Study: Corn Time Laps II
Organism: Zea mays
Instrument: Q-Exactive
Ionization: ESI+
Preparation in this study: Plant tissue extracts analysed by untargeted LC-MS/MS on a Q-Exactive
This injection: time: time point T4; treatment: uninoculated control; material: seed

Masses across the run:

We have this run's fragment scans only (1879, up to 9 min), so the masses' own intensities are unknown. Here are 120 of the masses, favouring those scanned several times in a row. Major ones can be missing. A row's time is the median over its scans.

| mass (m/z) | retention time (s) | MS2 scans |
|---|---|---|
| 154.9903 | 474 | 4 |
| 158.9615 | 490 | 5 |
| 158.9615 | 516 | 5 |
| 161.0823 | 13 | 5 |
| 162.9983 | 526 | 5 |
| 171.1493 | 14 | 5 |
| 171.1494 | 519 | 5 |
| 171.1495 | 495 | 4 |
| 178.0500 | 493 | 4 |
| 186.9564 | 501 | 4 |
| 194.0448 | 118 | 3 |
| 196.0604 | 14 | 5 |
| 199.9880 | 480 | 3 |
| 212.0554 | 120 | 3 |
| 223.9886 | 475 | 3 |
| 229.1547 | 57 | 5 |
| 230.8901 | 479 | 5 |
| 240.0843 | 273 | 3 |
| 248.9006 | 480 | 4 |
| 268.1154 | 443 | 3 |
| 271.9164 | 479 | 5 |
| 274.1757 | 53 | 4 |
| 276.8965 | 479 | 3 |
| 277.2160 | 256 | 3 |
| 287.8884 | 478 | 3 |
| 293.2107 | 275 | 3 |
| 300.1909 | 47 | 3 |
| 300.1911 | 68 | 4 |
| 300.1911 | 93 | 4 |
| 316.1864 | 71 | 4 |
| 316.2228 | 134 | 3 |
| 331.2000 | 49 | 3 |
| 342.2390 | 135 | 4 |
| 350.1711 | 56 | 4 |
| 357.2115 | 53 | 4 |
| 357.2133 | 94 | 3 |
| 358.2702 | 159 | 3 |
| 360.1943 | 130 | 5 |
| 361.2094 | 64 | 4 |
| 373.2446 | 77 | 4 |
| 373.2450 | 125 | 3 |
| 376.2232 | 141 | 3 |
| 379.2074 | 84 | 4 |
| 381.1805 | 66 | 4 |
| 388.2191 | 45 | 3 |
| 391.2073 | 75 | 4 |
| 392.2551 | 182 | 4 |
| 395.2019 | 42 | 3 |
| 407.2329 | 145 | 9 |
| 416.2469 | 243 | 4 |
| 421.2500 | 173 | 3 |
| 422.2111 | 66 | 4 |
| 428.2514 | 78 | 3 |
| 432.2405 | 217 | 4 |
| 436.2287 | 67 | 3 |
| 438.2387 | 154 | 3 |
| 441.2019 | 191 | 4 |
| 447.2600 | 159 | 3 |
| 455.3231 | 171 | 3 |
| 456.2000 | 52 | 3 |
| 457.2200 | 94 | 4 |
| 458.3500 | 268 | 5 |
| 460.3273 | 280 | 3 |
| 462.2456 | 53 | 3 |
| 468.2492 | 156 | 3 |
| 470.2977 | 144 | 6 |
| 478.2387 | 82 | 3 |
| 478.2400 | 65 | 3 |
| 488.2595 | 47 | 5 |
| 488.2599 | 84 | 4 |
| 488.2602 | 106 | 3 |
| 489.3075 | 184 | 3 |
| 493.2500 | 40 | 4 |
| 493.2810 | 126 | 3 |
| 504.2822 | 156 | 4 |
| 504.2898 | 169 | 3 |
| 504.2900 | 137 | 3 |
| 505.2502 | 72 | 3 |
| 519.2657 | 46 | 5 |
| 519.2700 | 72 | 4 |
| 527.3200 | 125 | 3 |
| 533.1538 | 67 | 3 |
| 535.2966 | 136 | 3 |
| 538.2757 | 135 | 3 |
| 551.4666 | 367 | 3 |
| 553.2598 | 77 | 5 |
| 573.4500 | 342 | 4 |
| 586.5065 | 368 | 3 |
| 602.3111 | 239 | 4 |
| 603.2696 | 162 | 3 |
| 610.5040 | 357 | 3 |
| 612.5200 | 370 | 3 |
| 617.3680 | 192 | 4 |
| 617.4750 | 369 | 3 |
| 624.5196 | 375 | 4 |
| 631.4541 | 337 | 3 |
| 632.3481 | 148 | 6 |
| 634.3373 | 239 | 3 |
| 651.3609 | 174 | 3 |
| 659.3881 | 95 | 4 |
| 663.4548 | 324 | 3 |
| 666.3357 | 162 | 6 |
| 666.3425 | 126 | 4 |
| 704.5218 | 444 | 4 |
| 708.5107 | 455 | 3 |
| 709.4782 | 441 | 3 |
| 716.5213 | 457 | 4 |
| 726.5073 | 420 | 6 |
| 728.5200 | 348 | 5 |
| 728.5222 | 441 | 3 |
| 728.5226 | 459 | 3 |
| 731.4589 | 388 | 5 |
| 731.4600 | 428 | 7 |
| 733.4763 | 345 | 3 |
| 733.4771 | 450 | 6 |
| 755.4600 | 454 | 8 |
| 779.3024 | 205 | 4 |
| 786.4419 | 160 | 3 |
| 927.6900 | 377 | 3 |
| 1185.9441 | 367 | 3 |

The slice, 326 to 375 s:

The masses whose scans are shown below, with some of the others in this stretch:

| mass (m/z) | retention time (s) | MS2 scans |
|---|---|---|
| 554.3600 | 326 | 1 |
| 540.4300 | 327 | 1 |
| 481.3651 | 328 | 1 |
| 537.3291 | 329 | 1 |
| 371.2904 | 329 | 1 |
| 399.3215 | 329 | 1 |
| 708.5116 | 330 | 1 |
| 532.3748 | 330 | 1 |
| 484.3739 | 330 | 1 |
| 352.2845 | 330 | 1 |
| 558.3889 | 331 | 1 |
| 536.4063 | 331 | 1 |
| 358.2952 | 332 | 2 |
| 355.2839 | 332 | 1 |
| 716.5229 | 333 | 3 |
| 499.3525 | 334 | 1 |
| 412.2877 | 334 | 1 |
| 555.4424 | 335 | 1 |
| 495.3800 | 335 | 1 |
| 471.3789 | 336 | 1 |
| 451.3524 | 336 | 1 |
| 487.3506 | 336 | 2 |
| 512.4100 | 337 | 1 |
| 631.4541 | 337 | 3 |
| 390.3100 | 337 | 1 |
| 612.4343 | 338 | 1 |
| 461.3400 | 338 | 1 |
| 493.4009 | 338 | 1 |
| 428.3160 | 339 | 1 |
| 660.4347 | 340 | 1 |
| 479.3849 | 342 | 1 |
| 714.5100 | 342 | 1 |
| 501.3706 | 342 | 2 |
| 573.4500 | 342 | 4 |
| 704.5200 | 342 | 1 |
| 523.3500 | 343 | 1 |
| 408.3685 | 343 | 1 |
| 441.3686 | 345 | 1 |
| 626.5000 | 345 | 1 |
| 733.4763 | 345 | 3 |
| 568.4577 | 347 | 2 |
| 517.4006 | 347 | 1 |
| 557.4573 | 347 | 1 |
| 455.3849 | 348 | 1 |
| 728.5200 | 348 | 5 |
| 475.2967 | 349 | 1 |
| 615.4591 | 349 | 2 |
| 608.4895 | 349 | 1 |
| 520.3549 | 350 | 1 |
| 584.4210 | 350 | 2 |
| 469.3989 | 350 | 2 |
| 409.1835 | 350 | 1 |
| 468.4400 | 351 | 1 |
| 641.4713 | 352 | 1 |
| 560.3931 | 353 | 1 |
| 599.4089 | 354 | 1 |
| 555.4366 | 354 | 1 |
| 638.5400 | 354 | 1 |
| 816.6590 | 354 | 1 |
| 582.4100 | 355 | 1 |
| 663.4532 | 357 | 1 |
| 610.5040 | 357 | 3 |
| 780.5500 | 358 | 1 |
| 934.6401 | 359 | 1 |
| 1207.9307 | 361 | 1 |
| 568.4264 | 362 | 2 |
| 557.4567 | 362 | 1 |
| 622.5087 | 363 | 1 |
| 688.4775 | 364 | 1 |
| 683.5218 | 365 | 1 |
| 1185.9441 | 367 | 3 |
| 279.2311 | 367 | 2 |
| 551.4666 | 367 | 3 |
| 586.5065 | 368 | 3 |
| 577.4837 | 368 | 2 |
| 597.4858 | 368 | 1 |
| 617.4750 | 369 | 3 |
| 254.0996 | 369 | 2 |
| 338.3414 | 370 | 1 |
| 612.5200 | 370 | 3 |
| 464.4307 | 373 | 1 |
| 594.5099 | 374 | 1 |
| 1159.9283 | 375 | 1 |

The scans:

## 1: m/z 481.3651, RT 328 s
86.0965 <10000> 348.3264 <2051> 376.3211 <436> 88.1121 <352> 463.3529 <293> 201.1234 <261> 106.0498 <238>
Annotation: Ion formula probably C27H49N2O5+. Another ion of the same compound would help confirm this. (p = 0.61).
Peaks:
- 86.0965 = C5H12N+
- 348.3264 = C23H42NO+
- 376.3211 = C24H42NO2+

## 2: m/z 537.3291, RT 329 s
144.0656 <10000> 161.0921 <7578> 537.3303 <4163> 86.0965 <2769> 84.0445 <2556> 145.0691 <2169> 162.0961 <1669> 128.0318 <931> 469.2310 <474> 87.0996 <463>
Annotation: Likely formula C30H46N2O5 ([M+Na]+, ion C30H46N2NaO5+). Another ion of the same compound would help confirm this. (p = 0.84).
Peaks:
- 84.0445 = C4H6NO+
- 86.0965 = C5H12N+
- 128.0318 = C3H7NNaO3+
- 144.0656 = C6H10NO3+
- 161.0921 = C6H13N2O3+
- 537.3303 = C30H46N2NaO5+ precursor

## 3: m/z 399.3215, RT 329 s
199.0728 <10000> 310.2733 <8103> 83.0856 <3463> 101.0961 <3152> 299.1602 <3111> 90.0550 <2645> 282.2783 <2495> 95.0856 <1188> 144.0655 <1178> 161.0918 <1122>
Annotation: Ion formula probably C22H43N2O4+. (p = 0.51).
Peaks:
- 83.0856 = C6H11+
- 90.0550 = C3H8NO2+
- 95.0856 = C7H11+
- 101.0961 = C6H13O+
- 144.0655 = C6H10NO3+
- 161.0918 = C6H13N2O3+
- 282.2783 = C18H36NO+
- 310.2733 = C19H36NO2+ (C3H7NO2 lost)

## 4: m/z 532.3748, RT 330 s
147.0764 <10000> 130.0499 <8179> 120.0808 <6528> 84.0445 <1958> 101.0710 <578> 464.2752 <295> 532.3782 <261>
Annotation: Appears at about the same time as scan 2, and the two masses fit one molecule, C30H46N2O5, as [M+Na]+ there and [M+NH4]+ here. So this ion is probably C30H50N3O5+.
Peaks:
- 84.0445 = C4H6NO+
- 101.0710 = C4H9N2O+
- 120.0808 = C8H10N+
- 130.0499 = C5H8NO3+
- 147.0764 = C5H11N2O3+
- 532.3782 = C30H50N3O5+ precursor

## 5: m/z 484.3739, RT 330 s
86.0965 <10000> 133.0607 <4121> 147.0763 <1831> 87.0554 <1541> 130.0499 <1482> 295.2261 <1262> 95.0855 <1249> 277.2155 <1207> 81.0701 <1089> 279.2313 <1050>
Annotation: Likely formula C26H49N3O5 ([M+H]+, ion C26H50N3O5+). A better scan would help confirm this. (p = 0.89).
Peaks:
- 81.0701 = C6H9+
- 86.0965 = C5H12N+
- 87.0554 = C3H7N2O+
- 95.0855 = C7H11+
- 130.0499 = C5H8NO3+
- 133.0607 = C4H9N2O3+
- 147.0763 = C5H11N2O3+
- 277.2155 = C18H29O2+
- 279.2313 = C18H31O2+
- 295.2261 = C18H31O3+

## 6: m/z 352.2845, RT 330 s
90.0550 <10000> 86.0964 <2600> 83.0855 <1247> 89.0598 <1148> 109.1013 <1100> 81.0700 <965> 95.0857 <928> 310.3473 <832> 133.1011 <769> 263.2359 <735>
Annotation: Composition C21H38NO3+; not identified further. May be an in-source fragment. (p = 1.00).
Peaks:
- 81.0700 = C6H9+
- 83.0855 = C6H11+
- 86.0964 = C5H12N+
- 90.0550 = C3H8NO2+
- 95.0857 = C7H11+
- 109.1013 = C8H13+
- 133.1011 = C10H13+
- 263.2359 = C18H31O+ (C3H7NO2 lost)

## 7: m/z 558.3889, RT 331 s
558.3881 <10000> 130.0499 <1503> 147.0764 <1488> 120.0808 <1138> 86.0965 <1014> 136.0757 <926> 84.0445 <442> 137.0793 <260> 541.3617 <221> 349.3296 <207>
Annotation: Likely formula C30H53N3O5 ([M+Na]+, ion C30H53N3NaO5+). Another ion of the same compound would help confirm this. (p = 0.71).
Peaks:
- 84.0445 = C4H6NO+
- 86.0965 = C5H12N+
- 120.0808 = C8H10N+
- 130.0499 = C5H8NO3+
- 136.0757 = C8H10NO+
- 147.0764 = C5H11N2O3+
- 541.3617 = C30H50N2NaO5+ (NH3 lost)
- 558.3881 = C30H53N3NaO5+ precursor

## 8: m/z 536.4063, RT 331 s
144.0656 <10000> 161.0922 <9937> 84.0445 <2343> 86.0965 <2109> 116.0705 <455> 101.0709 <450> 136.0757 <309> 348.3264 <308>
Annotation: Appears at about the same time as scan 7, and the two masses fit one molecule, C30H53N3O5, as [M+Na]+ there and [M+H]+ here. The ion is then C30H54N3O5+.
Peaks:
- 84.0445 = C4H6NO+
- 86.0965 = C5H12N+
- 101.0709 = C4H9N2O+
- 116.0705 = C5H10NO2+
- 144.0656 = C6H10NO3+
- 161.0922 = C6H13N2O3+

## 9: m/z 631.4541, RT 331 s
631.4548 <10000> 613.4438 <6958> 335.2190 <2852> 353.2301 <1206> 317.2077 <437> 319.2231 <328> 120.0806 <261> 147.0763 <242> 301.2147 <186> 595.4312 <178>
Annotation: Likely formula C36H64O7 ([M+Na]+, ion C36H64NaO7+). (p = 0.89).
Peaks:
- 317.2077 = C18H30NaO3+
- 319.2231 = C18H32NaO3+
- 335.2190 = C18H32NaO4+
- 613.4438 = C36H62NaO6+ (H2O lost)
- 631.4548 = C36H64NaO7+ precursor

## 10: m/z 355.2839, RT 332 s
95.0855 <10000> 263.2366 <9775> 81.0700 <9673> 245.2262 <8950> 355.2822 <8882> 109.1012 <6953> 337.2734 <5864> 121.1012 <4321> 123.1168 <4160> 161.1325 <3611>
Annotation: Likely formula C21H38O4 ([M+H]+, ion C21H39O4+). (p = 0.96).
Peaks:
- 81.0700 = C6H9+
- 95.0855 = C7H11+
- 109.1012 = C8H13+
- 121.1012 = C9H13+
- 123.1168 = C9H15+
- 161.1325 = C12H17+
- 245.2262 = C18H29+
- 263.2366 = C18H31O+ (C3H8O3 lost)
- 337.2734 = C21H37O3+ (H2O lost)
- 355.2822 = C21H39O4+ precursor

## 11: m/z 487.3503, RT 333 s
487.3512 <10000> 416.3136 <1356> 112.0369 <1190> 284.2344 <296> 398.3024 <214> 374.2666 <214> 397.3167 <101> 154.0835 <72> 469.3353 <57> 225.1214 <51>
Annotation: Ion formula probably C27H48N2NaO4+. (p = 0.66).
Peaks:
- 112.0369 = C3H7NNaO2+
- 154.0835 = C6H13NNaO2+
- 284.2344 = C18H31NNa+
- 374.2666 = C21H37NNaO3+
- 398.3024 = C24H41NNaO2+ (C3H7NO2 lost)
- 487.3512 = C27H48N2NaO4+ precursor
Chance of each structure for C27H48N2O4 [M+Na]+:
- CCCCCC=CCC=CCCCCCCCC(=O)NC(C(=O)NC(C)C(=O)O)C(C)CC (in silico), p=0.13
- something else, p=0.87

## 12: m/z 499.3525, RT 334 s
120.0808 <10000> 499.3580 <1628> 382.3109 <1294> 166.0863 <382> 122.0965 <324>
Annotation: Likely formula C30H46N2O4 ([M+H]+, ion C30H47N2O4+). (p = 0.93).
Peaks:
- 120.0808 = C8H10N+
- 382.3109 = C26H40NO+
- 499.3580 = C30H47N2O4+ precursor
Chance of each structure for C30H46N2O4 [M+H]+:
- CCCCCC=CCC=CCCCCCCCC(=O)NC(C)C(=O)NC(Cc1ccccc1)C(=O)O (in silico), p=0.12
- CCCCCC=CCC=CCCCCCCCC(=O)NC(Cc1ccccc1)C(=O)NC(C)C(=O)O (in silico), p=0.05
- something else, p=0.83

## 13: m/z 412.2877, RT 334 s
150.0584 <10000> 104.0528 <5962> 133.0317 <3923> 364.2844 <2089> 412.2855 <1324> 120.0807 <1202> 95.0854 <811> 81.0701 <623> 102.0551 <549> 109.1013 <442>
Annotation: A weak lead: FA 18:2 amide of methionine, C23H41NO3S, [M+H]+. (p = 0.59).
Peaks:
- 81.0701 = C6H9+
- 95.0854 = C7H11+
- 102.0551 = C4H8NO2+
- 104.0528 = C4H10NS+
- 109.1013 = C8H13+
- 120.0807 = C8H10N+
- 133.0317 = C5H9O2S+
- 150.0584 = C5H12NO2S+
- 364.2844 = C22H38NO3+ (CH4S lost)
- 412.2855 = C23H42NO3S+ precursor

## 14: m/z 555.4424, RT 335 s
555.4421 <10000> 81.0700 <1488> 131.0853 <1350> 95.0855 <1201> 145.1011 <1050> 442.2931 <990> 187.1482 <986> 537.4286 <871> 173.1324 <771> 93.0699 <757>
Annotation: Composition C36H59O4+; not identified further. (p = 0.95).
Peaks:
- 81.0700 = C6H9+
- 93.0699 = C7H9+
- 95.0855 = C7H11+
- 131.0853 = C10H11+
- 145.1011 = C11H13+
- 173.1324 = C13H17+
- 187.1482 = C14H19+
- 537.4286 = C36H57O3+ (H2O lost)
- 555.4421 = C36H59O4+ precursor

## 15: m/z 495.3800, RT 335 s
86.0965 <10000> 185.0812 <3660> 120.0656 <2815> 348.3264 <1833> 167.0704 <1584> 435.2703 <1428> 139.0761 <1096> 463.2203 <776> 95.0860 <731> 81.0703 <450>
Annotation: Ion formula probably C28H51N2O5+. (p = 0.83).
Peaks:
- 81.0703 = C6H9+
- 86.0965 = C5H12N+
- 95.0860 = C7H11+
- 120.0656 = C4H10NO3+
- 139.0761 = C8H11O2+
- 167.0704 = C9H11O3+
- 185.0812 = C9H13O4+
- 348.3264 = C23H42NO+

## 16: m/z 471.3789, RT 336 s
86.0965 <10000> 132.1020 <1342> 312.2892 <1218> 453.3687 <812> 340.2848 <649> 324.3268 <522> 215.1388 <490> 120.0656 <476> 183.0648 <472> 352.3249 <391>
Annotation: Likely formula C26H50N2O5 ([M+H]+, ion C26H51N2O5+). (p = 1.00).
Peaks:
- 86.0965 = C5H12N+
- 120.0656 = C4H10NO3+
- 132.1020 = C6H14NO2+
- 183.0648 = C9H11O4+
- 215.1388 = C10H19N2O3+
- 312.2892 = C19H38NO2+
- 324.3268 = C21H42NO+
- 340.2848 = C20H38NO3+
- 453.3687 = C26H49N2O4+ (H2O lost)

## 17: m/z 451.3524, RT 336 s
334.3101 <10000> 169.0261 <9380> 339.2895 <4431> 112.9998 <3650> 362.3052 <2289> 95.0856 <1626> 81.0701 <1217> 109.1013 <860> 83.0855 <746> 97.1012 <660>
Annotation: Ion formula probably C26H47N2O4+. (p = 0.55).
Peaks:
- 81.0701 = C6H9+
- 83.0855 = C6H11+
- 95.0856 = C7H11+
- 97.1012 = C7H13+
- 109.1013 = C8H13+
- 334.3101 = C22H40NO+
- 339.2895 = C21H39O3+
- 362.3052 = C23H40NO2+ (C3H7NO2 lost)

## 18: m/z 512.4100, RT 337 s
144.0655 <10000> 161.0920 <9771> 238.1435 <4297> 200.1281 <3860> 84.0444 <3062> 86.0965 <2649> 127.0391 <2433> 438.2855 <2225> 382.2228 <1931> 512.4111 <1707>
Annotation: Small ions: 161.0920 C6H13N2O3+, 144.0655 C6H10NO3+, 86.0965 C5H12N+, 84.0444 C4H6NO+. Commonly read as 86.0965 (leucine or isoleucine immonium), 84.0444 (glutamate or glutamine fragment), though other structures fit.

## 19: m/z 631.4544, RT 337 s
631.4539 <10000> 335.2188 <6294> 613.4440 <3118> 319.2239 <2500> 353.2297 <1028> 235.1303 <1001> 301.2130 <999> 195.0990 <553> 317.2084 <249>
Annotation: Likely formula C36H64O7 ([M+Na]+, ion C36H64NaO7+). (p = 0.88).
Peaks:
- 195.0990 = C9H16NaO3+
- 235.1303 = C12H20NaO3+
- 301.2130 = C18H30NaO2+
- 319.2239 = C18H32NaO3+
- 335.2188 = C18H32NaO4+
- 353.2297 = C18H34NaO5+
- 613.4440 = C36H62NaO6+ (H2O lost)
- 631.4539 = C36H64NaO7+ precursor

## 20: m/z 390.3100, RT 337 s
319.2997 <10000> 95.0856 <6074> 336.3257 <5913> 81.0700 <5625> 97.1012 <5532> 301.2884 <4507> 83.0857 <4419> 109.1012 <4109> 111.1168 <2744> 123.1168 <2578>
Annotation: Small ions: 123.1168 C9H15+, 111.1168 C8H15+, 109.1012 C8H13+, 97.1012 C7H13+, 95.0856 C7H11+, 83.0857 C6H11+, 81.0700 C6H9+.

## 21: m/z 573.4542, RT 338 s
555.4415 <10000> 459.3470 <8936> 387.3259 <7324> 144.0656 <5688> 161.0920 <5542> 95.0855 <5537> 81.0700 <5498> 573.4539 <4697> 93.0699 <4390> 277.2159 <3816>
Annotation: Small ions: 161.0920 C6H13N2O3+, 144.0656 C6H10NO3+, 95.0855 C7H11+, 93.0699 C7H9+, 81.0700 C6H9+.

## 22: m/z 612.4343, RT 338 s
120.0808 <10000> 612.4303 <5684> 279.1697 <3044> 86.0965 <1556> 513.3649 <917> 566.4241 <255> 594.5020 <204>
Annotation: Small ions: 120.0808 C8H10N+, 86.0965 C5H12N+. Commonly read as 120.0808 (phenylalanine immonium), 86.0965 (leucine or isoleucine immonium), though other structures fit.

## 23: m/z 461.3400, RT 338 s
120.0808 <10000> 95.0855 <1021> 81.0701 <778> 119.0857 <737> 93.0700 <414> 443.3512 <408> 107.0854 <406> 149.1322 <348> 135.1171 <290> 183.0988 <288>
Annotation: Small ions: 120.0808 C8H10N+, 119.0857 C9H11+, 95.0855 C7H11+, 81.0701 C6H9+. Commonly read as 120.0808 (phenylalanine immonium), though other structures fit. Formula candidates: C24H49N2O4S+, score 0.22.

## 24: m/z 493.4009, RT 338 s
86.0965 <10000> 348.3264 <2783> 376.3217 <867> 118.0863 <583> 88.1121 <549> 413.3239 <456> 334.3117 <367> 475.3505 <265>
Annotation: Likely formula C29H52N2O4 ([M+H]+, ion C29H53N2O4+). (p = 0.78).
Peaks:
- 86.0965 = C5H12N+
- 88.1121 = C5H14N+
- 118.0863 = C5H12NO2+
- 348.3264 = C23H42NO+
- 376.3217 = C24H42NO2+

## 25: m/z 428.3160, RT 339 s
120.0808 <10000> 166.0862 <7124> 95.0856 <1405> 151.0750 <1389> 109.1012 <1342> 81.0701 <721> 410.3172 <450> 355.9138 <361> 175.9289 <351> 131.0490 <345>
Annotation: Likely formula C27H41NO3 ([M+H]+, ion C27H42NO3+). (p = 0.95).
Peaks:
- 81.0701 = C6H9+
- 95.0856 = C7H11+
- 109.1012 = C8H13+
- 120.0808 = C8H10N+
- 151.0750 = C9H11O2+
- 166.0862 = C9H12NO2+

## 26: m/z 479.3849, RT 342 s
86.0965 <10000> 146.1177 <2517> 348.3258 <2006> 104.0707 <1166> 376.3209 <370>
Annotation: Likely formula C28H50N2O4 ([M+H]+, ion C28H51N2O4+). (p = 0.96).
Peaks:
- 86.0965 = C5H12N+
- 104.0707 = C4H10NO2+
- 146.1177 = C7H16NO2+
- 348.3258 = C23H42NO+

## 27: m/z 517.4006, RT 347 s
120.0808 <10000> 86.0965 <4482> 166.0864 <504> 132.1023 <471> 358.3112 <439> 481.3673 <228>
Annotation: Likely formula C31H52N2O4 ([M+H]+, ion C31H53N2O4+). (p = 0.99).
Peaks:
- 86.0965 = C5H12N+
- 120.0808 = C8H10N+
- 132.1023 = C6H14NO2+
- 166.0864 = C9H12NO2+
- 358.3112 = C24H40NO+

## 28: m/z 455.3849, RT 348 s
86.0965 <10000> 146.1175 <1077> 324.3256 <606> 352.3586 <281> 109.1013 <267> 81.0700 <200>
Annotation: Ion formula probably C26H51N2O4+. (p = 0.80).
Peaks:
- 86.0965 = C5H12N+
- 146.1175 = C7H16NO2+
- 324.3256 = C21H42NO+

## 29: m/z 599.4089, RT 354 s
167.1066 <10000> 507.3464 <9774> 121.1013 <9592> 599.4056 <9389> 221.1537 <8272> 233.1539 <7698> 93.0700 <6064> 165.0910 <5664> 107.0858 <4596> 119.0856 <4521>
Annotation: Composition C40H55O4+; not identified further. (p = 0.93).
Peaks:
- 93.0700 = C7H9+
- 107.0858 = C8H11+
- 119.0856 = C9H11+
- 121.1013 = C9H13+
- 165.0910 = C10H13O2+
- 167.1066 = C10H15O2+
- 221.1537 = C14H21O2+
- 233.1539 = C15H21O2+
- 507.3464 = C33H47O4+ (C7H8 lost)
- 599.4056 = C40H55O4+ precursor

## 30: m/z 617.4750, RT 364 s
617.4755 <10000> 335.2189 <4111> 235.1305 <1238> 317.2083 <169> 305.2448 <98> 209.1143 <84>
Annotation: Likely formula C36H66O6 ([M+Na]+, ion C36H66NaO6+). (p = 0.90). Class: Fatty Acyls.
Peaks:
- 235.1305 = C12H20NaO3+
- 317.2083 = C18H30NaO3+
- 335.2189 = C18H32NaO4+
- 617.4755 = C36H66NaO6+ precursor

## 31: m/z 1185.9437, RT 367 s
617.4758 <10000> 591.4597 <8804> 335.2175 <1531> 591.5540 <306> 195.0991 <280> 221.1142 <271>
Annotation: Ion formula probably C72H129O12+. Another ion of the same compound would help confirm this. Much of the strong signal is not assigned to this ion.

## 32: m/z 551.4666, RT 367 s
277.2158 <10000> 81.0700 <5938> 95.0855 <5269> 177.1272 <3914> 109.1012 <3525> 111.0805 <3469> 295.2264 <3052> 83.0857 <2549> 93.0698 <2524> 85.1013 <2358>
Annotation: Ion formula probably C34H63O5+. (p = 0.68).
Peaks:
- 81.0700 = C6H9+
- 83.0857 = C6H11+
- 85.1013 = C6H13+
- 93.0698 = C7H9+
- 95.0855 = C7H11+
- 109.1012 = C8H13+
- 111.0805 = C7H11O+
- 177.1272 = C12H17O+
- 277.2158 = C18H29O2+
- 295.2264 = C18H31O3+

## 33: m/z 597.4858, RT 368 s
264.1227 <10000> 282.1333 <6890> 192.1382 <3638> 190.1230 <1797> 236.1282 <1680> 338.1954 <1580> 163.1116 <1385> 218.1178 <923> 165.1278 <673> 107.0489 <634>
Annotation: Ion formula probably C34H65N2O6+. Another ion of the same compound would help confirm this. (p = 0.51).
Peaks:
- 107.0489 = C7H7O+
- 163.1116 = C11H15O+
- 165.1278 = C11H17O+
- 190.1230 = C12H16NO+
- 192.1382 = C12H18NO+
- 218.1178 = C13H16NO2+
- 236.1282 = C13H18NO3+
- 264.1227 = C14H18NO4+
- 282.1333 = C14H20NO5+

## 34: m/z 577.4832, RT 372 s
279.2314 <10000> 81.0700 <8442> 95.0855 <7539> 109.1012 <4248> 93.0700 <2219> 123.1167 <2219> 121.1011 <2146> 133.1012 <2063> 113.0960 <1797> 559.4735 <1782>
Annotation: Ion formula probably C36H65O5+. (p = 0.90).
Peaks:
- 81.0700 = C6H9+
- 93.0700 = C7H9+
- 95.0855 = C7H11+
- 109.1012 = C8H13+
- 113.0960 = C7H13O+
- 121.1011 = C9H13+
- 123.1167 = C9H15+
- 133.1012 = C10H13+
- 279.2314 = C18H31O2+
- 559.4735 = C36H63O4+ (H2O lost)

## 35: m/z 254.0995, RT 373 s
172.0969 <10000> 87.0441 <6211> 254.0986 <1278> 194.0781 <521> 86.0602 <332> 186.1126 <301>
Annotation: Tentatively 2-[acetyl(2-acetyloxyethyl)amino]ethyl acetate, CC(=O)OCCN(CCOC(C)=O)C(C)=O (C10H17NO5, [M+Na]+). (p = 0.65).
Peaks:
- 87.0441 = C4H7O2+
- 172.0969 = C8H14NO3+ (C2H3NaO2 lost)
- 194.0781 = C8H13NNaO3+ (C2H4O2 lost)
- 254.0986 = C10H17NNaO5+ precursor
Chance of each structure for C10H17NO5 [M+Na]+:
- 2-[acetyl(2-acetyloxyethyl)amino]ethyl acetate, CC(=O)OCCN(CCOC(C)=O)C(C)=O, p=0.65
- something else, p=0.35

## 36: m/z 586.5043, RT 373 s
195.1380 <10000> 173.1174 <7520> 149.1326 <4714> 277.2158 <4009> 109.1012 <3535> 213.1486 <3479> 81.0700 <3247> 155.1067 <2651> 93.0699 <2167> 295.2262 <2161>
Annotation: Likely formula C34H64O6 ([M+NH4]+, ion C34H68NO6+). (p = 0.89). Class: Fatty Acyls.
Peaks:
- 81.0700 = C6H9+
- 93.0699 = C7H9+
- 109.1012 = C8H13+
- 149.1326 = C11H17+
- 155.1067 = C9H15O2+
- 173.1174 = C9H17O3+
- 195.1380 = C12H19O2+
- 213.1486 = C12H21O3+
- 277.2158 = C18H29O2+
- 295.2262 = C18H31O3+

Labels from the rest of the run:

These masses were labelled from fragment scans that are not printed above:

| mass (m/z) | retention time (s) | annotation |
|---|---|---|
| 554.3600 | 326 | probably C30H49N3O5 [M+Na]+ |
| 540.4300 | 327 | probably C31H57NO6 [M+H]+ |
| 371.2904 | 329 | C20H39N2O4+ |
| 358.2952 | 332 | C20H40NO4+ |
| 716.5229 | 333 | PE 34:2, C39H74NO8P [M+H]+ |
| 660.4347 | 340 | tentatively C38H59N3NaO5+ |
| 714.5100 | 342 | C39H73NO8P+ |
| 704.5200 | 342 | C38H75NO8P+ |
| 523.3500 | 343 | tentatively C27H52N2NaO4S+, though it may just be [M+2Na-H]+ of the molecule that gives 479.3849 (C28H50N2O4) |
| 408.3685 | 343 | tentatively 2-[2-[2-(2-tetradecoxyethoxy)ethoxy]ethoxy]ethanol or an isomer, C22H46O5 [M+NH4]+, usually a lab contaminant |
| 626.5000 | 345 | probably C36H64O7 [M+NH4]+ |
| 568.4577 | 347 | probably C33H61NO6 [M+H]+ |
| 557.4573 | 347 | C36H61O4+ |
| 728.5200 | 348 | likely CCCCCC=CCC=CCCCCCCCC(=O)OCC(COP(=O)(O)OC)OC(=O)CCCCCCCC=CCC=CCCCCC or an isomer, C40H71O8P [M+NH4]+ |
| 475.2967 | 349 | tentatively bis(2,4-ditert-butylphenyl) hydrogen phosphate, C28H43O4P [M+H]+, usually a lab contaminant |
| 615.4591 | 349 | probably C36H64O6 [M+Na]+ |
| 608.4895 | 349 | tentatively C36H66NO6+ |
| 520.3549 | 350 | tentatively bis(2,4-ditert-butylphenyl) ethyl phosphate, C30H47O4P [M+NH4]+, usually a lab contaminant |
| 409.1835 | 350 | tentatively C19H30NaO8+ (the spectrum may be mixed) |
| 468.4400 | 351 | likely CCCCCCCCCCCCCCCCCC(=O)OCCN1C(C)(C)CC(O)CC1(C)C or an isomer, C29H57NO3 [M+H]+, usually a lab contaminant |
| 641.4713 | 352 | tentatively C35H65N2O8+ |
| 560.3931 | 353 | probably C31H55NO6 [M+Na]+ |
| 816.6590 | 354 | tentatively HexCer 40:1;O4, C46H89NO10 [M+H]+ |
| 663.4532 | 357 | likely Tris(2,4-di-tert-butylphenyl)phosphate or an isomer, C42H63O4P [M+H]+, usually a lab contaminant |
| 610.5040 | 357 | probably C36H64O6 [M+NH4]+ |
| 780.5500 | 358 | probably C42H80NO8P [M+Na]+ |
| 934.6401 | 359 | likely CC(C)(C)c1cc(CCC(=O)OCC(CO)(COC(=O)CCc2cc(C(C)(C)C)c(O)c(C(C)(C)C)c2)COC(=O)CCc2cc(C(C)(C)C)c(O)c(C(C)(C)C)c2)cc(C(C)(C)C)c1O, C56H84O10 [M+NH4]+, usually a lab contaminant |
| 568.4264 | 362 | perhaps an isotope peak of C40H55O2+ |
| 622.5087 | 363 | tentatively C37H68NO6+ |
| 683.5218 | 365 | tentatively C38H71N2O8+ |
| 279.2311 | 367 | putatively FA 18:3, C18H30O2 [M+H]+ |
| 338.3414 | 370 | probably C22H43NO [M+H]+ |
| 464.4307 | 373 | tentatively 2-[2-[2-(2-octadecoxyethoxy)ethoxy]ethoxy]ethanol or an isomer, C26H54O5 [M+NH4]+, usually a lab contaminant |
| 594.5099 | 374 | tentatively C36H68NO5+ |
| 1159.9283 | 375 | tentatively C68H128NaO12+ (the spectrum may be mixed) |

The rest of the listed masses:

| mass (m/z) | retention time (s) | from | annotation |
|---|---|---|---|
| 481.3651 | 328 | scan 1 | tentatively C27H49N2O5+ |
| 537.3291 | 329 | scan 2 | probably C30H46N2O5 [M+Na]+ |
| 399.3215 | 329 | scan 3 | tentatively C22H43N2O4+ |
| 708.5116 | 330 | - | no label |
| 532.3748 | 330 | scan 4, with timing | probably [M+NH4]+ of the molecule that gives 537.3291 (C30H46N2O5) |
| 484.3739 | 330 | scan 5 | probably C26H49N3O5 [M+H]+ |
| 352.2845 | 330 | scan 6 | C21H38NO3+ |
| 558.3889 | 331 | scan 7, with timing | probably [M+Na]+ of the molecule that gives 536.4063 (C30H53N3O5) |
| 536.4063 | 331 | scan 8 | probably C30H53N3O5 [M+H]+ |
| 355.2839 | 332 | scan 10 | probably C21H38O4 [M+H]+ |
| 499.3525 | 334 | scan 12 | probably C30H46N2O4 [M+H]+ |
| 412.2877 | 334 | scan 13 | tentatively FA 18:2 amide of methionine, C23H41NO3S [M+H]+ |
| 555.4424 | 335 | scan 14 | C36H59O4+ |
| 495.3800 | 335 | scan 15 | tentatively C28H51N2O5+ |
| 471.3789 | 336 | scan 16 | probably C26H50N2O5 [M+H]+ |
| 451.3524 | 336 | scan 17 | tentatively C26H47N2O4+ |
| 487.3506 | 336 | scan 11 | tentatively C27H48N2NaO4+ |
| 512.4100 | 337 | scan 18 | no label |
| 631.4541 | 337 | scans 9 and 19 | probably C36H64O7 [M+Na]+ |
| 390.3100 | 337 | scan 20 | no label |
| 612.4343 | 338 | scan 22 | no label |
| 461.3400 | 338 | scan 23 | no label |
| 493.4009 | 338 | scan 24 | probably C29H52N2O4 [M+H]+ |
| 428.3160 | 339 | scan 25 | probably C27H41NO3 [M+H]+ |
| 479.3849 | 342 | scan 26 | probably C28H50N2O4 [M+H]+ |
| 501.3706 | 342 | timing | probably [M+Na]+ of the molecule that gives 479.3849 (C28H50N2O4) |
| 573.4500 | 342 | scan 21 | no label |
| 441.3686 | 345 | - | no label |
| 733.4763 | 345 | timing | probably [M+Na]+ of the molecule that gives 728.5200 (C40H71O8P) |
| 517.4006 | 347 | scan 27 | probably C31H52N2O4 [M+H]+ |
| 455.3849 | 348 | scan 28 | tentatively C26H51N2O4+ |
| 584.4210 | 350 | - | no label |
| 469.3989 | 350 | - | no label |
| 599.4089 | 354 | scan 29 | C40H55O4+ |
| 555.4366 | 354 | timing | probably [M+NH4]+ of the molecule that gives 560.3931 (C31H55NO6) |
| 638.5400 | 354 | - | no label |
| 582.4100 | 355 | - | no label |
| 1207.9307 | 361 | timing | probably [2M+Na]+ of the molecule that gives 610.5040 (C36H64O6) |
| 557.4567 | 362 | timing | probably [2M+H]+ of the molecule that gives 279.2311 (putatively FA 18:3) |
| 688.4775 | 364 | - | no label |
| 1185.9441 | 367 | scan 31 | tentatively C72H129O12+ (the spectrum may be mixed) |
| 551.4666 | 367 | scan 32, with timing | probably [M+H-H2O]+ of the molecule that gives 586.5065 (C34H64O6) |
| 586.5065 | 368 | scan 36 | probably C34H64O6 [M+NH4]+ |
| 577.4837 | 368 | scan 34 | tentatively C36H65O5+ |
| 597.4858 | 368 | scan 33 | tentatively C34H65N2O6+ |
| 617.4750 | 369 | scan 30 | probably C36H66O6 [M+Na]+ |
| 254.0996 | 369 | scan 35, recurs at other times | tentatively 2-[acetyl(2-acetyloxyethyl)amino]ethyl acetate, C10H17NO5 [M+Na]+, usually a lab contaminant (perhaps background, or a peak's tail) |
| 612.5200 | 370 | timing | probably [M+NH4]+ of the molecule that gives 617.4750 (C36H66O6) |

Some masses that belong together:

- At 329 s, 2 masses probably come from one molecule, C30H46N2O5: 537.3291 [M+Na]+ and 532.3748 [M+NH4]+.
- At 331 s, 2 masses probably come from one molecule, C30H53N3O5: 536.4063 [M+H]+ and 558.3889 [M+Na]+.
- At 342 s, 2 masses probably come from one molecule, C28H50N2O4: 479.3849 [M+H]+ and 501.3706 [M+Na]+.
- At 348 s, 2 masses probably come from one molecule, likely CCCCCC=CCC=CCCCCCCCC(=O)OCC(COP(=O)(O)OC)OC(=O)CCCCCCCC=CCC=CCCCCC or an isomer (C40H71O8P): 728.5200 [M+NH4]+ and 733.4763 [M+Na]+.
- At 353 s, 2 masses probably come from one molecule, C31H55NO6: 560.3931 [M+Na]+ and 555.4366 [M+NH4]+.
- At 357 s, 2 masses probably come from one molecule, C36H64O6: 610.5040 [M+NH4]+ and 1207.9307 [2M+Na]+.
- At 367 s, 2 masses probably come from one molecule, putatively FA 18:3 (C18H30O2): 279.2311 [M+H]+ and 557.4567 [2M+H]+.
- At 368 s, 2 masses probably come from one molecule, C34H64O6: 586.5065 [M+NH4]+ and 551.4666 [M+H-H2O]+.
- At 369 s, 2 masses probably come from one molecule, C36H66O6: 617.4750 [M+Na]+ and 612.5200 [M+NH4]+.